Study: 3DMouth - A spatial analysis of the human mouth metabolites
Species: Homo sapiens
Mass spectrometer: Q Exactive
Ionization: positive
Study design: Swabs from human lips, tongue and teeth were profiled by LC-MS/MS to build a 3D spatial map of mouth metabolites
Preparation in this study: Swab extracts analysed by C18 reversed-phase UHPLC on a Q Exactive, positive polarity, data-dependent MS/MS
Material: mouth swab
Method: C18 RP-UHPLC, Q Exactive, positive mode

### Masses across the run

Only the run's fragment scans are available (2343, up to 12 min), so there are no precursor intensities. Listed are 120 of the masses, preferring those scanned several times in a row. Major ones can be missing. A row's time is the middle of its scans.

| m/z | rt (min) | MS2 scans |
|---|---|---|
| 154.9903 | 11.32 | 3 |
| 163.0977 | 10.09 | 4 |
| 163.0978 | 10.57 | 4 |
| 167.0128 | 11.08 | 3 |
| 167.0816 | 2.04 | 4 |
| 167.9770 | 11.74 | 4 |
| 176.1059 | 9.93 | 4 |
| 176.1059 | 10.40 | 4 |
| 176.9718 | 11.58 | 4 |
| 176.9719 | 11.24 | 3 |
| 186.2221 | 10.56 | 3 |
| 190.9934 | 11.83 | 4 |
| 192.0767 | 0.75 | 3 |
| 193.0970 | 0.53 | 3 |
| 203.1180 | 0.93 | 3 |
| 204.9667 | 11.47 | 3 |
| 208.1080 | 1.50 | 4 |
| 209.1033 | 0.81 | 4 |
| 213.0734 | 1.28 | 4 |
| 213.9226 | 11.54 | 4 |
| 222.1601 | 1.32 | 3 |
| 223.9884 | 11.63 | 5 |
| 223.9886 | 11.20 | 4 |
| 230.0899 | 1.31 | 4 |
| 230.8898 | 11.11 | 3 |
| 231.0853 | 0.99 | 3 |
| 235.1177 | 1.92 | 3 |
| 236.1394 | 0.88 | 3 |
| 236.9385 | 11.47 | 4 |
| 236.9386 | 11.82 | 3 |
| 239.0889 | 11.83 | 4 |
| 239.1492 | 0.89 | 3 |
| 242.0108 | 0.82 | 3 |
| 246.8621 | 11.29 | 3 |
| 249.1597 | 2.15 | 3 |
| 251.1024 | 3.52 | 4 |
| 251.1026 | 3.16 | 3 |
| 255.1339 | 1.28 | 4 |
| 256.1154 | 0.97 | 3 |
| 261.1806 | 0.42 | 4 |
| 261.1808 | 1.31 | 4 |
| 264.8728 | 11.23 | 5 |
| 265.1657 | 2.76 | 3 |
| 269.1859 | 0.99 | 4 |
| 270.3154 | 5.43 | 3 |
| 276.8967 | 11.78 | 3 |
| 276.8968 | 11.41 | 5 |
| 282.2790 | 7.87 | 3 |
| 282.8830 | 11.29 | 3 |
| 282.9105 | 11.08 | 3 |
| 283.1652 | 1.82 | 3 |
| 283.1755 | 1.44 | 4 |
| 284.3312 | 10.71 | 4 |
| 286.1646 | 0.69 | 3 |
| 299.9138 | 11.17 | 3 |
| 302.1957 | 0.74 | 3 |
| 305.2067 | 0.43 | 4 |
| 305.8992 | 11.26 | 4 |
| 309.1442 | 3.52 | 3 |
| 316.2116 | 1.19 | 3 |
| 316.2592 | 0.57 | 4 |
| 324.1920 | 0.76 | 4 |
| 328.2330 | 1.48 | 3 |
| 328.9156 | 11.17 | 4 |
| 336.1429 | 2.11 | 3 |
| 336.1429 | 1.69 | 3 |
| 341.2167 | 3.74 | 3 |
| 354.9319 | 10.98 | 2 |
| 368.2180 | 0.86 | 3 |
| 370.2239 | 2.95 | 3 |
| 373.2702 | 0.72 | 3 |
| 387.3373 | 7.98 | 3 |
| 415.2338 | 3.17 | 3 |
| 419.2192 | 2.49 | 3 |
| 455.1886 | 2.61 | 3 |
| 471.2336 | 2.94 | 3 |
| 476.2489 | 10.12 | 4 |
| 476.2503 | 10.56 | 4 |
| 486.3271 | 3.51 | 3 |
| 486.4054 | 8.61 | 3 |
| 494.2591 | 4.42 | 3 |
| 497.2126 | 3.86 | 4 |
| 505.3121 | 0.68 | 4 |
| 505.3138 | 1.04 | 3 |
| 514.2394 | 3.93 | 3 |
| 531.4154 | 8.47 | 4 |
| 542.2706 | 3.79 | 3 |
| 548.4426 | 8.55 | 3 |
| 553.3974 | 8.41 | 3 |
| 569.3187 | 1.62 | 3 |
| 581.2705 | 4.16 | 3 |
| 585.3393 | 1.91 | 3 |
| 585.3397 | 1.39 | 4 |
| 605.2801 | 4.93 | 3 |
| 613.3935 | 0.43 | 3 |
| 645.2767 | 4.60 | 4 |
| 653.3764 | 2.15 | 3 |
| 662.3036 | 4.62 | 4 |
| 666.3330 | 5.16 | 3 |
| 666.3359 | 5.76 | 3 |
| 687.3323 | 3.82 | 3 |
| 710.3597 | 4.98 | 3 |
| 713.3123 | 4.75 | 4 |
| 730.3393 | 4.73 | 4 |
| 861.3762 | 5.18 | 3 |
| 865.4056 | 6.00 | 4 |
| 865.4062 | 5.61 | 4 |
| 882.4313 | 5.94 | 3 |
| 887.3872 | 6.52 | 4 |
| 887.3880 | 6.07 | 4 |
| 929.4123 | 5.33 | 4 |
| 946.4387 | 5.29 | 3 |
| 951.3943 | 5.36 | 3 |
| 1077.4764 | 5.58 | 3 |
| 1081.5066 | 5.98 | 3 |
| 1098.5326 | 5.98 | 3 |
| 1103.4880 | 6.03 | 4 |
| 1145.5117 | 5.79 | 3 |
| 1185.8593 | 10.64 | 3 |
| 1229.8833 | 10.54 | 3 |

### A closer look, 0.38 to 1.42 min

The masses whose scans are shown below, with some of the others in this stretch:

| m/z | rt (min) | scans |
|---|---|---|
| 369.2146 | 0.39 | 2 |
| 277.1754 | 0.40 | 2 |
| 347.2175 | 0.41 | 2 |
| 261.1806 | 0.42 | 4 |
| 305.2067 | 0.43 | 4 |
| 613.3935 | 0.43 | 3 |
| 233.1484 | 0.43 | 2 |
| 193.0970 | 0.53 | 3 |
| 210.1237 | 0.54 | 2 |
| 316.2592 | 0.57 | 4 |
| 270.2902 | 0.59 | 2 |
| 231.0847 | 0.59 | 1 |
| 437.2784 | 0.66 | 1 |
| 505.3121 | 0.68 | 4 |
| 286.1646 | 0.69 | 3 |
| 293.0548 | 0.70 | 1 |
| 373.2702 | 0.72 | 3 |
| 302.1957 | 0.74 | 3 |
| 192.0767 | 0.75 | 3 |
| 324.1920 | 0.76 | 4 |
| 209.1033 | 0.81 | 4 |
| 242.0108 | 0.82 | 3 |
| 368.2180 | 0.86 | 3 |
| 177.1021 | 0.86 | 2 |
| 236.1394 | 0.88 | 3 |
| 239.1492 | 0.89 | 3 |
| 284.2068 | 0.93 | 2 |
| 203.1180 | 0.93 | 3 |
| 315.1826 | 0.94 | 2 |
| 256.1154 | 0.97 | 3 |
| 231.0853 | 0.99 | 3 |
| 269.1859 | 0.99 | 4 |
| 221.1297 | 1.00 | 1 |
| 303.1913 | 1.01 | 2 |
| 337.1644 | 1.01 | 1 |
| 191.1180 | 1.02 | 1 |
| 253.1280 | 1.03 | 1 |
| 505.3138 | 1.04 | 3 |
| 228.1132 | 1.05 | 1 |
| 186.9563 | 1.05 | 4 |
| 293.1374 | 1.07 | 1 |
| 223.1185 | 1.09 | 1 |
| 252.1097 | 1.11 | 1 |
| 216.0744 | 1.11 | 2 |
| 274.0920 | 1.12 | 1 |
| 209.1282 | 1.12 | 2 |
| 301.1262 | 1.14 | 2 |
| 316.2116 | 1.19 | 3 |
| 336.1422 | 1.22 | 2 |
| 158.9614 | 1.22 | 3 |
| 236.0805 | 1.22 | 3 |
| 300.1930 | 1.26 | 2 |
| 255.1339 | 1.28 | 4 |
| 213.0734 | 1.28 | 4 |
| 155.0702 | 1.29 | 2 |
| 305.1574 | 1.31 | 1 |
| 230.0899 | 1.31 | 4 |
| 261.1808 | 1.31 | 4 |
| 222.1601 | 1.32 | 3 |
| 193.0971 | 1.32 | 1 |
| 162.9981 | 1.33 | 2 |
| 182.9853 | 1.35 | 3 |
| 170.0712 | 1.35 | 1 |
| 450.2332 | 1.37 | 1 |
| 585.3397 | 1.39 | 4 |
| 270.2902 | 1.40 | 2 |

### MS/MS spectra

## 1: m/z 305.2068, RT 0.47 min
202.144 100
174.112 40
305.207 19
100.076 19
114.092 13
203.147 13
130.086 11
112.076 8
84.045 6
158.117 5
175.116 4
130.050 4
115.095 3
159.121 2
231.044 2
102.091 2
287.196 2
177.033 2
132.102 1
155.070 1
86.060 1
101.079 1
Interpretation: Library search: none. Tentative formulas, best first: C14H29N2O5+, score 0.82. If right, neutral C14H28N2O5, [M+H]+. If C14H29N2O5+: assigned product ions: 202.144 C10H20NO3+, 174.112 C8H16NO3+, 158.117 C8H16NO2+, 130.086 C6H12NO2+, 130.050 C5H8NO3+, 114.092 C6H12NO+, 112.076 C6H10NO+, 100.076 C5H10NO+, 84.045 C4H6NO+.

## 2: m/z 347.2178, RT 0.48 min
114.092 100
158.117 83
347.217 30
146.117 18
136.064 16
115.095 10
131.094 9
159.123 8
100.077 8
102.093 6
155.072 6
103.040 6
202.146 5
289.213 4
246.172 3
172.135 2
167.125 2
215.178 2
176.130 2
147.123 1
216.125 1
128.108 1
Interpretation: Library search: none. Tentative formulas, best first: C16H31N2O6+, score 0.26.

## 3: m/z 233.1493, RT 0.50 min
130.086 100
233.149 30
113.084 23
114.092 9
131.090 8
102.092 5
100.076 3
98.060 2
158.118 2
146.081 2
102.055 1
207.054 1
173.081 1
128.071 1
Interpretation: Likely formula C10H20N2O4 ([M+H]+, ion C10H21N2O4+). Confidence 0.88.
Peak formulas, by exact mass: 233.149: precursor; 130.086: C6H12NO2+ loss of C4H9NO2; 114.092: C6H12NO+ loss of C4H9NO3; 102.092: C5H12NO+ loss of C5H9NO3
Possible structures for C10H20N2O4 [M+H]+ (probability): [O-][N+]1(CC[N+]2([O-])CCOCC2)CCOCC1 (in silico) (0.12); none of these (0.88)

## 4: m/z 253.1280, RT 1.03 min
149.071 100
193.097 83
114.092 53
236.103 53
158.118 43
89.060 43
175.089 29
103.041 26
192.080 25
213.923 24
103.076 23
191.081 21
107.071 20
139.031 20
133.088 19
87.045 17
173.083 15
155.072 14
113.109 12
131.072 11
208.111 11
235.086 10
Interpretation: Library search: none. Tentative formulas, best first: C11H17N4O3+, score 0.71. If right, neutral C11H16N4O3, [M+H]+. If C11H17N4O3+: fragments: 236.103 C11H14N3O3+, 208.111 C10H14N3O2+, 193.097 C10H13N2O2+, 191.081 C10H11N2O2+, 175.089 C10H11N2O+, 173.083 C9H9N4+, 158.118 C8H16NO2+, 149.071 C8H9N2O+, 131.072 C6H11O3+, 114.092 C6H12NO+, 113.109 C6H13N2+, 107.071 C4H11O3+, 103.076 C5H11O2+, 103.041 C4H7O3+, 87.045 C4H7O2+. Precursor loses NH3 to 236.103.

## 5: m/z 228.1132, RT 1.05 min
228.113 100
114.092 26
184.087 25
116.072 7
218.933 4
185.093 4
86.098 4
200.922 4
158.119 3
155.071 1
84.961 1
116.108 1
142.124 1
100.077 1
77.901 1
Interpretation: Tentative composition C11H15N3NaO+. Another ion of the same compound would help confirm this.

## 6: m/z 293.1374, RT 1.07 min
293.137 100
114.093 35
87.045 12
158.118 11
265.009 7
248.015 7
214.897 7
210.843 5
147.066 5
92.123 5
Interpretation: Tentative composition C12H17N6O3+. Another ion of the same compound would help confirm this. Confidence 0.55.
Peak formulas, by exact mass: 293.137: precursor; 147.066: C7H7N4+ loss of C5H10N2O3; 114.093: C6H12NO+ loss of C6H5N5O2; 87.045: C4H7O2+

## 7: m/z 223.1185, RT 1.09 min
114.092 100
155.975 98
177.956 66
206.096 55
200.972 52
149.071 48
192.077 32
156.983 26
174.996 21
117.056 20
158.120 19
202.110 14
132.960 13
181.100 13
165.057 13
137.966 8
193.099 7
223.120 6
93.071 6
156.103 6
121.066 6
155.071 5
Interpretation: Tentative composition C10H15N4O2+. Much of the strong signal is not assigned to this ion.

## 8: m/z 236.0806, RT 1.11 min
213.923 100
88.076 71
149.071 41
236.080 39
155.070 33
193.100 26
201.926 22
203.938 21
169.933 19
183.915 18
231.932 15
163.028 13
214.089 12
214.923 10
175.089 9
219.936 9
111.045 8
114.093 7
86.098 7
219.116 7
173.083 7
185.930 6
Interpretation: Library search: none. No formula scored well. Fragments with one fitting formula: 88.076 C4H10NO+, 86.098 C5H12N+.

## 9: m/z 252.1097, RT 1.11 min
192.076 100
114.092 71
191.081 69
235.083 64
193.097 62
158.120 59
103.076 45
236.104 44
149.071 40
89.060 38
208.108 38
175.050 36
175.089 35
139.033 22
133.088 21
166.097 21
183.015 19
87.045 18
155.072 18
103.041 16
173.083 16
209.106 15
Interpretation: Likely formula C10H13N5O3 ([M+H]+, ion C10H14N5O3+). Confidence 0.87.
Peak formulas, by exact mass: 235.083: C10H11N4O3+ loss of NH3; 209.106: C9H13N4O2+ loss of HNCO; 192.076: C9H10N3O2+ loss of CH4N2O; 175.050: C9H7N2O2+ loss of CH7N3O; 173.083: C9H9N4+ loss of CH5NO3; 166.097: C8H12N3O+ loss of C2H2N2O2; 149.071: C8H9N2O+ loss of C2H5N3O2; 114.092: C6H12NO+ loss of C4H2N4O2; 103.076: C5H11O2+ loss of C5H3N5O; 103.041: C4H7O3+ loss of C6H7N5; 89.060: C4H9O2+ loss of C6H5N5O; 87.045: C4H7O2+ loss of C6H7N5O

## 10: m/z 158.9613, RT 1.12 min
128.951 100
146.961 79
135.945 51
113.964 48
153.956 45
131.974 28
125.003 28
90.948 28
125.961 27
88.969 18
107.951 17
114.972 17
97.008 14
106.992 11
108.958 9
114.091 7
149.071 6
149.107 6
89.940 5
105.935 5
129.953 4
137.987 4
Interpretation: Reads as salt cluster ion. Confidence 0.80.

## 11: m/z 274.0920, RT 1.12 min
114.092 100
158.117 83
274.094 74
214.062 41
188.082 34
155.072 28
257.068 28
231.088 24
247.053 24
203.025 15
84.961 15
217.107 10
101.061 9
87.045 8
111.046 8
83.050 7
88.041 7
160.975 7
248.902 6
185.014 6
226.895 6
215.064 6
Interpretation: Comes out with scan 9, and together they fit one molecule, C10H13N5O3, as [M+H]+ there and [M+Na]+ here. That would make the ion C10H13N5NaO3+.
Peak formulas, by exact mass: 274.094: precursor; 257.068: C10H10N4NaO3+ loss of NH3; 231.088: C9H12N4NaO2+ loss of HNCO; 214.062: C9H9N3NaO2+ loss of CH4N2O; 114.092: C6H12NO+ loss of C4HN4NaO2; 111.046: C6H7O2+ loss of C4H6N5NaO; 101.061: C5H9O2+ loss of C5H4N5NaO; 88.041: C3H6NO2+ loss of C7H7N4NaO; 87.045: C4H7O2+ loss of C6H6N5NaO; 83.050: C5H7O+ loss of C5H6N5NaO2

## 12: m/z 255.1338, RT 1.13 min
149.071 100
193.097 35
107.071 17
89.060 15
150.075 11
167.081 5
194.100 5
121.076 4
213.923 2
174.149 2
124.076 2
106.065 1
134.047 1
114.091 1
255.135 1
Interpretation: Tentatively Cc1ccc(NC(=O)OCCOCCO)cc1N or a related isomer (C12H18N2O4, [M+H]+). Confidence 0.51.
Peak formulas, by exact mass: 255.135: precursor; 193.097: C10H13N2O2+ loss of C2H6O2; 167.081: C8H11N2O2+ loss of C4H8O2; 149.071: C8H9N2O+ loss of C4H10O3; 107.071: C4H11O3+ loss of C8H8N2O; 89.060: C4H9O2+ loss of C8H10N2O2
Possible structures for C12H18N2O4 [M+H]+ (probability): Cc1ccc(NC(=O)OCCOCCO)cc1N (0.39); Cc1ccc(N)cc1NC(=O)OCCOCCO (0.21); Cc1c(N)cccc1NC(=O)OCCOCCO (0.15); none of these (0.25)

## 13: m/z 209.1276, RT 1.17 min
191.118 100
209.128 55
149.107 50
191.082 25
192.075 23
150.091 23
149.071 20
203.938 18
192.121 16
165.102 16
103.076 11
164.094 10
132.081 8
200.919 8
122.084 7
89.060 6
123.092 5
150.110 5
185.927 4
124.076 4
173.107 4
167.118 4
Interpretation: Tentative composition C11H17N2O2+. Confidence 0.59.
Peak formulas, by exact mass: 209.128: precursor; 191.118: C11H15N2O+ loss of H2O; 165.102: C9H13N2O+ loss of C2H4O; 150.091: C9H12NO+ loss of C2H5NO; 149.107: C9H13N2+ loss of C2H4O2; 149.071: C8H9N2O+ loss of C3H8O; 132.081: C9H10N+ loss of C2H7NO2; 124.076: C7H10NO+ loss of C4H7NO; 123.092: C7H11N2+ loss of C4H6O2; 103.076: C5H11O2+ loss of C6H6N2

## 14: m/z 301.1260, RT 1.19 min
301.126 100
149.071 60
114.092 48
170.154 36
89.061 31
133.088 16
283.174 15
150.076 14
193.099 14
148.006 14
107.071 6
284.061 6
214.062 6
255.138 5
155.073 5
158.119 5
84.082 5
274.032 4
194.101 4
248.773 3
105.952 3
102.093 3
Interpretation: Tentative composition C13H18N4NaO3+. Another ion of the same compound would help confirm this. Confidence 0.54.
Peak formulas, by exact mass: 301.126: precursor; 193.099: C10H13N2O2+ loss of C3H5N2NaO; 158.119: C8H16NO2+ loss of C5H2N3NaO; 149.071: C8H9N2O+ loss of C5H9N2NaO2; 114.092: C6H12NO+ loss of C7H6N3NaO2; 107.071: C4H11O3+ loss of C9H7N4Na; 102.093: C5H12NO+ loss of C8H6N3NaO2; 84.082: C5H10N+

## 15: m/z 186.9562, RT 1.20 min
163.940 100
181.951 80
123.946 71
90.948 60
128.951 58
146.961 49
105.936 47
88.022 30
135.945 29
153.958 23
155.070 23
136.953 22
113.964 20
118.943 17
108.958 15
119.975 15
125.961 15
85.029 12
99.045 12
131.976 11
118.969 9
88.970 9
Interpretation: Reads as inorganic or metal-containing ion. Confidence 0.80.

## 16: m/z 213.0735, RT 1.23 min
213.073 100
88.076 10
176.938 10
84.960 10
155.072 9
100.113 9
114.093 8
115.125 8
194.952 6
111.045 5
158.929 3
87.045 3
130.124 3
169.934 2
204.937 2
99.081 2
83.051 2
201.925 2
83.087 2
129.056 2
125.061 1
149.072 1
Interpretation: Tentative composition C8H14NaO5+. A better scan would help confirm this.

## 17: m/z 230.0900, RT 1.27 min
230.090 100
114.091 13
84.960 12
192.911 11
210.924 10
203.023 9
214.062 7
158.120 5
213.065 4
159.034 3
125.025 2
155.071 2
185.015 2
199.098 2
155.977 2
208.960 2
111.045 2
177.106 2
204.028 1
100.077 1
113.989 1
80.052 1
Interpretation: Composition C10H13N3NaO2+; not identified further. Another ion of the same compound would help confirm this.

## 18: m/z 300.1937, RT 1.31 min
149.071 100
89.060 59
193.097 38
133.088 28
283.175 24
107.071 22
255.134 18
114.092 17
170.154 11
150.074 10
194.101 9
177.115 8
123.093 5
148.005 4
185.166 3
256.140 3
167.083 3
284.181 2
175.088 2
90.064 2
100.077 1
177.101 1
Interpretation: Tentative composition C14H26N3O4+. A better scan would help confirm this. Confidence 0.72.
Peak formulas, by exact mass: 255.134: C12H19N2O4+ loss of C2H7N; 170.154: C10H20NO+ loss of C4H6N2O3; 149.071: C8H9N2O+; 123.093: C7H11N2+ loss of C7H15NO4; 114.092: C6H12NO+ loss of C8H14N2O3; 107.071: C4H11O3+ loss of C10H15N3O

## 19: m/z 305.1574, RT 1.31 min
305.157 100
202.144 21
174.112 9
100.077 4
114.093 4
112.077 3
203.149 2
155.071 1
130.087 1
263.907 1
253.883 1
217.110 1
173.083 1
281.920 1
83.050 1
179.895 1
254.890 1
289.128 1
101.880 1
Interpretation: Tentative composition C12H26NaO7+. A better scan would help confirm this.

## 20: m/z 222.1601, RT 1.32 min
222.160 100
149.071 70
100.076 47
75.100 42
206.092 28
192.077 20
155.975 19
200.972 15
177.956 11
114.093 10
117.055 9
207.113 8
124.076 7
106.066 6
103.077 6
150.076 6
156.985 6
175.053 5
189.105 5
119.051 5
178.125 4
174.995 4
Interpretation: Likely formula C12H19N3O ([M+H]+, ion C12H20N3O+).

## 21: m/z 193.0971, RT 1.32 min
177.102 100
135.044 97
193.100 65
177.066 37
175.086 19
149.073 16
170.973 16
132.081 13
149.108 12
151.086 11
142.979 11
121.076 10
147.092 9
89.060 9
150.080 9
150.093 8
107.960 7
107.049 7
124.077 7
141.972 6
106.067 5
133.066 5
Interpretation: Composition C10H13N2O2+; not identified further. Confidence 0.97.
Peak formulas, by exact mass: 193.100: precursor; 177.066: C9H9N2O2+ loss of CH4; 175.086: C10H11N2O+ loss of H2O; 151.086: C8H11N2O+ loss of C2H2O; 150.093: C9H12NO+ loss of HNCO; 149.108: C9H13N2+ loss of CO2; 149.073: C8H9N2O+ loss of C2H4O; 147.092: C9H11N2+ loss of CH2O2; 135.044: C8H7O2+ loss of C2H6N2; 133.066: C9H9O+ loss of CH4N2O; 132.081: C9H10N+ loss of CH3NO2; 124.077: C7H10NO+ loss of C3H3NO; 121.076: C7H9N2+ loss of C3H4O2; 107.049: C7H7O+ loss of C3H6N2O; 106.067: C7H8N+ loss of C3H5NO2

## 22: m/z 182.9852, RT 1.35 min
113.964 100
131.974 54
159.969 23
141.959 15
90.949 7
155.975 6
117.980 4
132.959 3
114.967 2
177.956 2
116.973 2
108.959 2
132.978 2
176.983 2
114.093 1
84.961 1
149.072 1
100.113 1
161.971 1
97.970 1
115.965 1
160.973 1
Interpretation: Reads as inorganic or metal-containing ion. Confidence 0.80.

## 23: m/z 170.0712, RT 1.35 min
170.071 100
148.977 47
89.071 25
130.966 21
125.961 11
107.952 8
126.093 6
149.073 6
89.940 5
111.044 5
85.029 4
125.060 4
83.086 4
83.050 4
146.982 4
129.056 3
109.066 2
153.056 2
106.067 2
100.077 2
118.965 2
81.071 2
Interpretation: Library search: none. No formula scored well. Fragments with one fitting formula: 89.071 C3H9N2O+.

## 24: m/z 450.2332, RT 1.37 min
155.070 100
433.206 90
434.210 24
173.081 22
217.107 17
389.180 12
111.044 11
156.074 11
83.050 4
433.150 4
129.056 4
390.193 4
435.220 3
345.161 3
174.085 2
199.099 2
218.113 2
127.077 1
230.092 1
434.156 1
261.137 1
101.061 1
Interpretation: Likely 1,4,7,14,17,20-hexaoxacyclohexacosane-8,13,21,26-tetrone, O=C1CCCCC(=O)OCCOCCOC(=O)CCCCC(=O)OCCOCCO1 (C20H32O10, [M+NH4]+). Confidence 0.74. Likely class: Carboxylic acids and derivatives.
Peak formulas, by exact mass: 433.206: C20H33O10+ loss of NH3; 389.180: C18H29O9+ loss of C2H7NO; 217.107: C10H17O5+; 173.081: C8H13O4+; 129.056: C6H9O3+; 111.044: C6H7O2+; 83.050: C5H7O+
Possible structures for C20H32O10 [M+NH4]+ (probability): 1,4,7,14,17,20-hexaoxacyclohexacosane-8,13,21,26-tetrone, O=C1CCCCC(=O)OCCOCCOC(=O)CCCCC(=O)OCCOCCO1 (0.74); none of these (0.26)

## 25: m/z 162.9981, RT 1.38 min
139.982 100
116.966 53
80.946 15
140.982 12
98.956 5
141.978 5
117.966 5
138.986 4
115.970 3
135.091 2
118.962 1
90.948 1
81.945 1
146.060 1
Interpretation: Reads as inorganic or metal-containing ion. Confidence 0.80.

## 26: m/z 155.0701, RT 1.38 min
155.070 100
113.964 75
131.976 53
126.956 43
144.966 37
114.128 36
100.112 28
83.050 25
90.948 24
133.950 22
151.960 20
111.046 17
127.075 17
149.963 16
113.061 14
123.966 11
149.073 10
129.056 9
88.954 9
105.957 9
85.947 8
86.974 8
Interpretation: Tentative composition C8H11O3+. Much of the strong signal is not assigned to this ion.

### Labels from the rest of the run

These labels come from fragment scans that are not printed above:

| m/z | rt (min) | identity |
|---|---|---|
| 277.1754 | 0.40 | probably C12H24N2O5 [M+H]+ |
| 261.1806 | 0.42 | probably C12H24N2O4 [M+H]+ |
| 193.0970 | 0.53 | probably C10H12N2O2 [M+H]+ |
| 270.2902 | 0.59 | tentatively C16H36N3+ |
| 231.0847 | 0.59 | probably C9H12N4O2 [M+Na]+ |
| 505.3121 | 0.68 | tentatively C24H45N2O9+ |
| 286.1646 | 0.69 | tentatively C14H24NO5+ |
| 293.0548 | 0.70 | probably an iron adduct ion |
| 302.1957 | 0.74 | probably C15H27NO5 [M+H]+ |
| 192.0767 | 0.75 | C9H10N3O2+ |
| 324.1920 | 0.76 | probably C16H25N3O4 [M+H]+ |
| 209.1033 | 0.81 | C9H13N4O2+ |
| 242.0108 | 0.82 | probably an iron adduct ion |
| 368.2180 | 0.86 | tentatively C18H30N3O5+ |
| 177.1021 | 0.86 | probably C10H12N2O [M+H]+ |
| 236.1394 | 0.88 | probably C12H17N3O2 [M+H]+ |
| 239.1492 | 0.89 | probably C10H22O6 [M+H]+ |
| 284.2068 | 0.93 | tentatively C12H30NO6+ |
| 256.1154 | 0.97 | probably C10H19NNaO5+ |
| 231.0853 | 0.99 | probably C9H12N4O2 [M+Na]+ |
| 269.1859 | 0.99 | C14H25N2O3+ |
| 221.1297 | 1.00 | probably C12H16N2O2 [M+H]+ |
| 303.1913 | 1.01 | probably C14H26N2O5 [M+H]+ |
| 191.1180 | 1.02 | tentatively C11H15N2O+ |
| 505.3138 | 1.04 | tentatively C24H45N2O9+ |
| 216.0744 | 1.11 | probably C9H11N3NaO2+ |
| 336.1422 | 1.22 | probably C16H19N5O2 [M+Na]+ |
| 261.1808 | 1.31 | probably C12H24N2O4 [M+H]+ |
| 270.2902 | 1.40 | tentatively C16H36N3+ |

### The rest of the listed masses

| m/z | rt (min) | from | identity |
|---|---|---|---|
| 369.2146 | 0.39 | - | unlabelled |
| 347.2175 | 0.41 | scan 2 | unlabelled |
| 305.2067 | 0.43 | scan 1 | unlabelled |
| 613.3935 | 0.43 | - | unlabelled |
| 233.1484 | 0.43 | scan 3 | probably C10H20N2O4 [M+H]+ |
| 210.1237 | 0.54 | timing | probably [M+NH4]+ of the molecule that gives 193.0970 (C10H12N2O2) |
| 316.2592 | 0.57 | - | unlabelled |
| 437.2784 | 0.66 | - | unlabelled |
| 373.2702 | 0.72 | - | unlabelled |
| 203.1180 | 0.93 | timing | probably [M+H-H2O]+ of the molecule that gives 221.1297 (C12H16N2O2) |
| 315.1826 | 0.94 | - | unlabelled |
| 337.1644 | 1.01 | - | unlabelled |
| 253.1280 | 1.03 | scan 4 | unlabelled |
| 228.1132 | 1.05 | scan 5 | tentatively C11H15N3NaO+ |
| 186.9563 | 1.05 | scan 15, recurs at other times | probably an inorganic or metal-containing ion (perhaps background, or a peak's tail) |
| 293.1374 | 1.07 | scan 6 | tentatively C12H17N6O3+ |
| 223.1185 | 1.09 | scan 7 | tentatively C10H15N4O2+ (the spectrum may be mixed) |
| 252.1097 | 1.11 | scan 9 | probably C10H13N5O3 [M+H]+ |
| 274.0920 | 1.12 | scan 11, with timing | probably [M+Na]+ of the molecule that gives 252.1097 (C10H13N5O3) |
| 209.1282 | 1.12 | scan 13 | tentatively C11H17N2O2+ |
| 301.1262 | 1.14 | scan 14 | tentatively C13H18N4NaO3+ |
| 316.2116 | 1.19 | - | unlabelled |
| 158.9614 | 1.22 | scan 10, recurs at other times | probably a salt cluster ion (perhaps background, or a peak's tail) |
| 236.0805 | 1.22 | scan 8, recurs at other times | unlabelled (perhaps background, or a peak's tail) |
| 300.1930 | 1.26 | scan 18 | tentatively C14H26N3O4+ |
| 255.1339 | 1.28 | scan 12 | tentatively Cc1ccc(NC(=O)OCCOCCO)cc1N or an isomer, C12H18N2O4 [M+H]+ |
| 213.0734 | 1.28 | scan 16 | tentatively C8H14NaO5+ |
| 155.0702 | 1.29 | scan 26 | tentatively C8H11O3+ (the spectrum may be mixed) |
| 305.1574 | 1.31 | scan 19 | tentatively C12H26NaO7+ |
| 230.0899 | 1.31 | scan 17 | probably C10H13N3NaO2+ |
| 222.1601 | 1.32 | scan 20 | probably C12H19N3O [M+H]+ |
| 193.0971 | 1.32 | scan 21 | C10H13N2O2+ |
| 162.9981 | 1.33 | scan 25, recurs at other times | probably an inorganic or metal-containing ion (perhaps background, or a peak's tail) |
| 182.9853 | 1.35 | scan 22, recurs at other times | probably an inorganic or metal-containing ion (perhaps background, or a peak's tail) |
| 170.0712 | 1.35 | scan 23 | unlabelled |
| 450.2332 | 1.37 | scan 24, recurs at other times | likely 1,4,7,14,17,20-hexaoxacyclohexacosane-8,13,21,26-tetrone, C20H32O10 [M+NH4]+, usually a lab contaminant (perhaps background, or a peak's tail) |
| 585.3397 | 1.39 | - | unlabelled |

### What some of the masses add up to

- At 0.53 min, 2 masses probably come from one molecule, C10H12N2O2: 193.0970 [M+H]+ and 210.1237 [M+NH4]+.
- At 1.00 min, 2 masses probably come from one molecule, C12H16N2O2: 221.1297 [M+H]+ and 203.1180 [M+H-H2O]+.
- At 1.11 min, 2 masses probably come from one molecule, C10H13N5O3: 252.1097 [M+H]+ and 274.0920 [M+Na]+.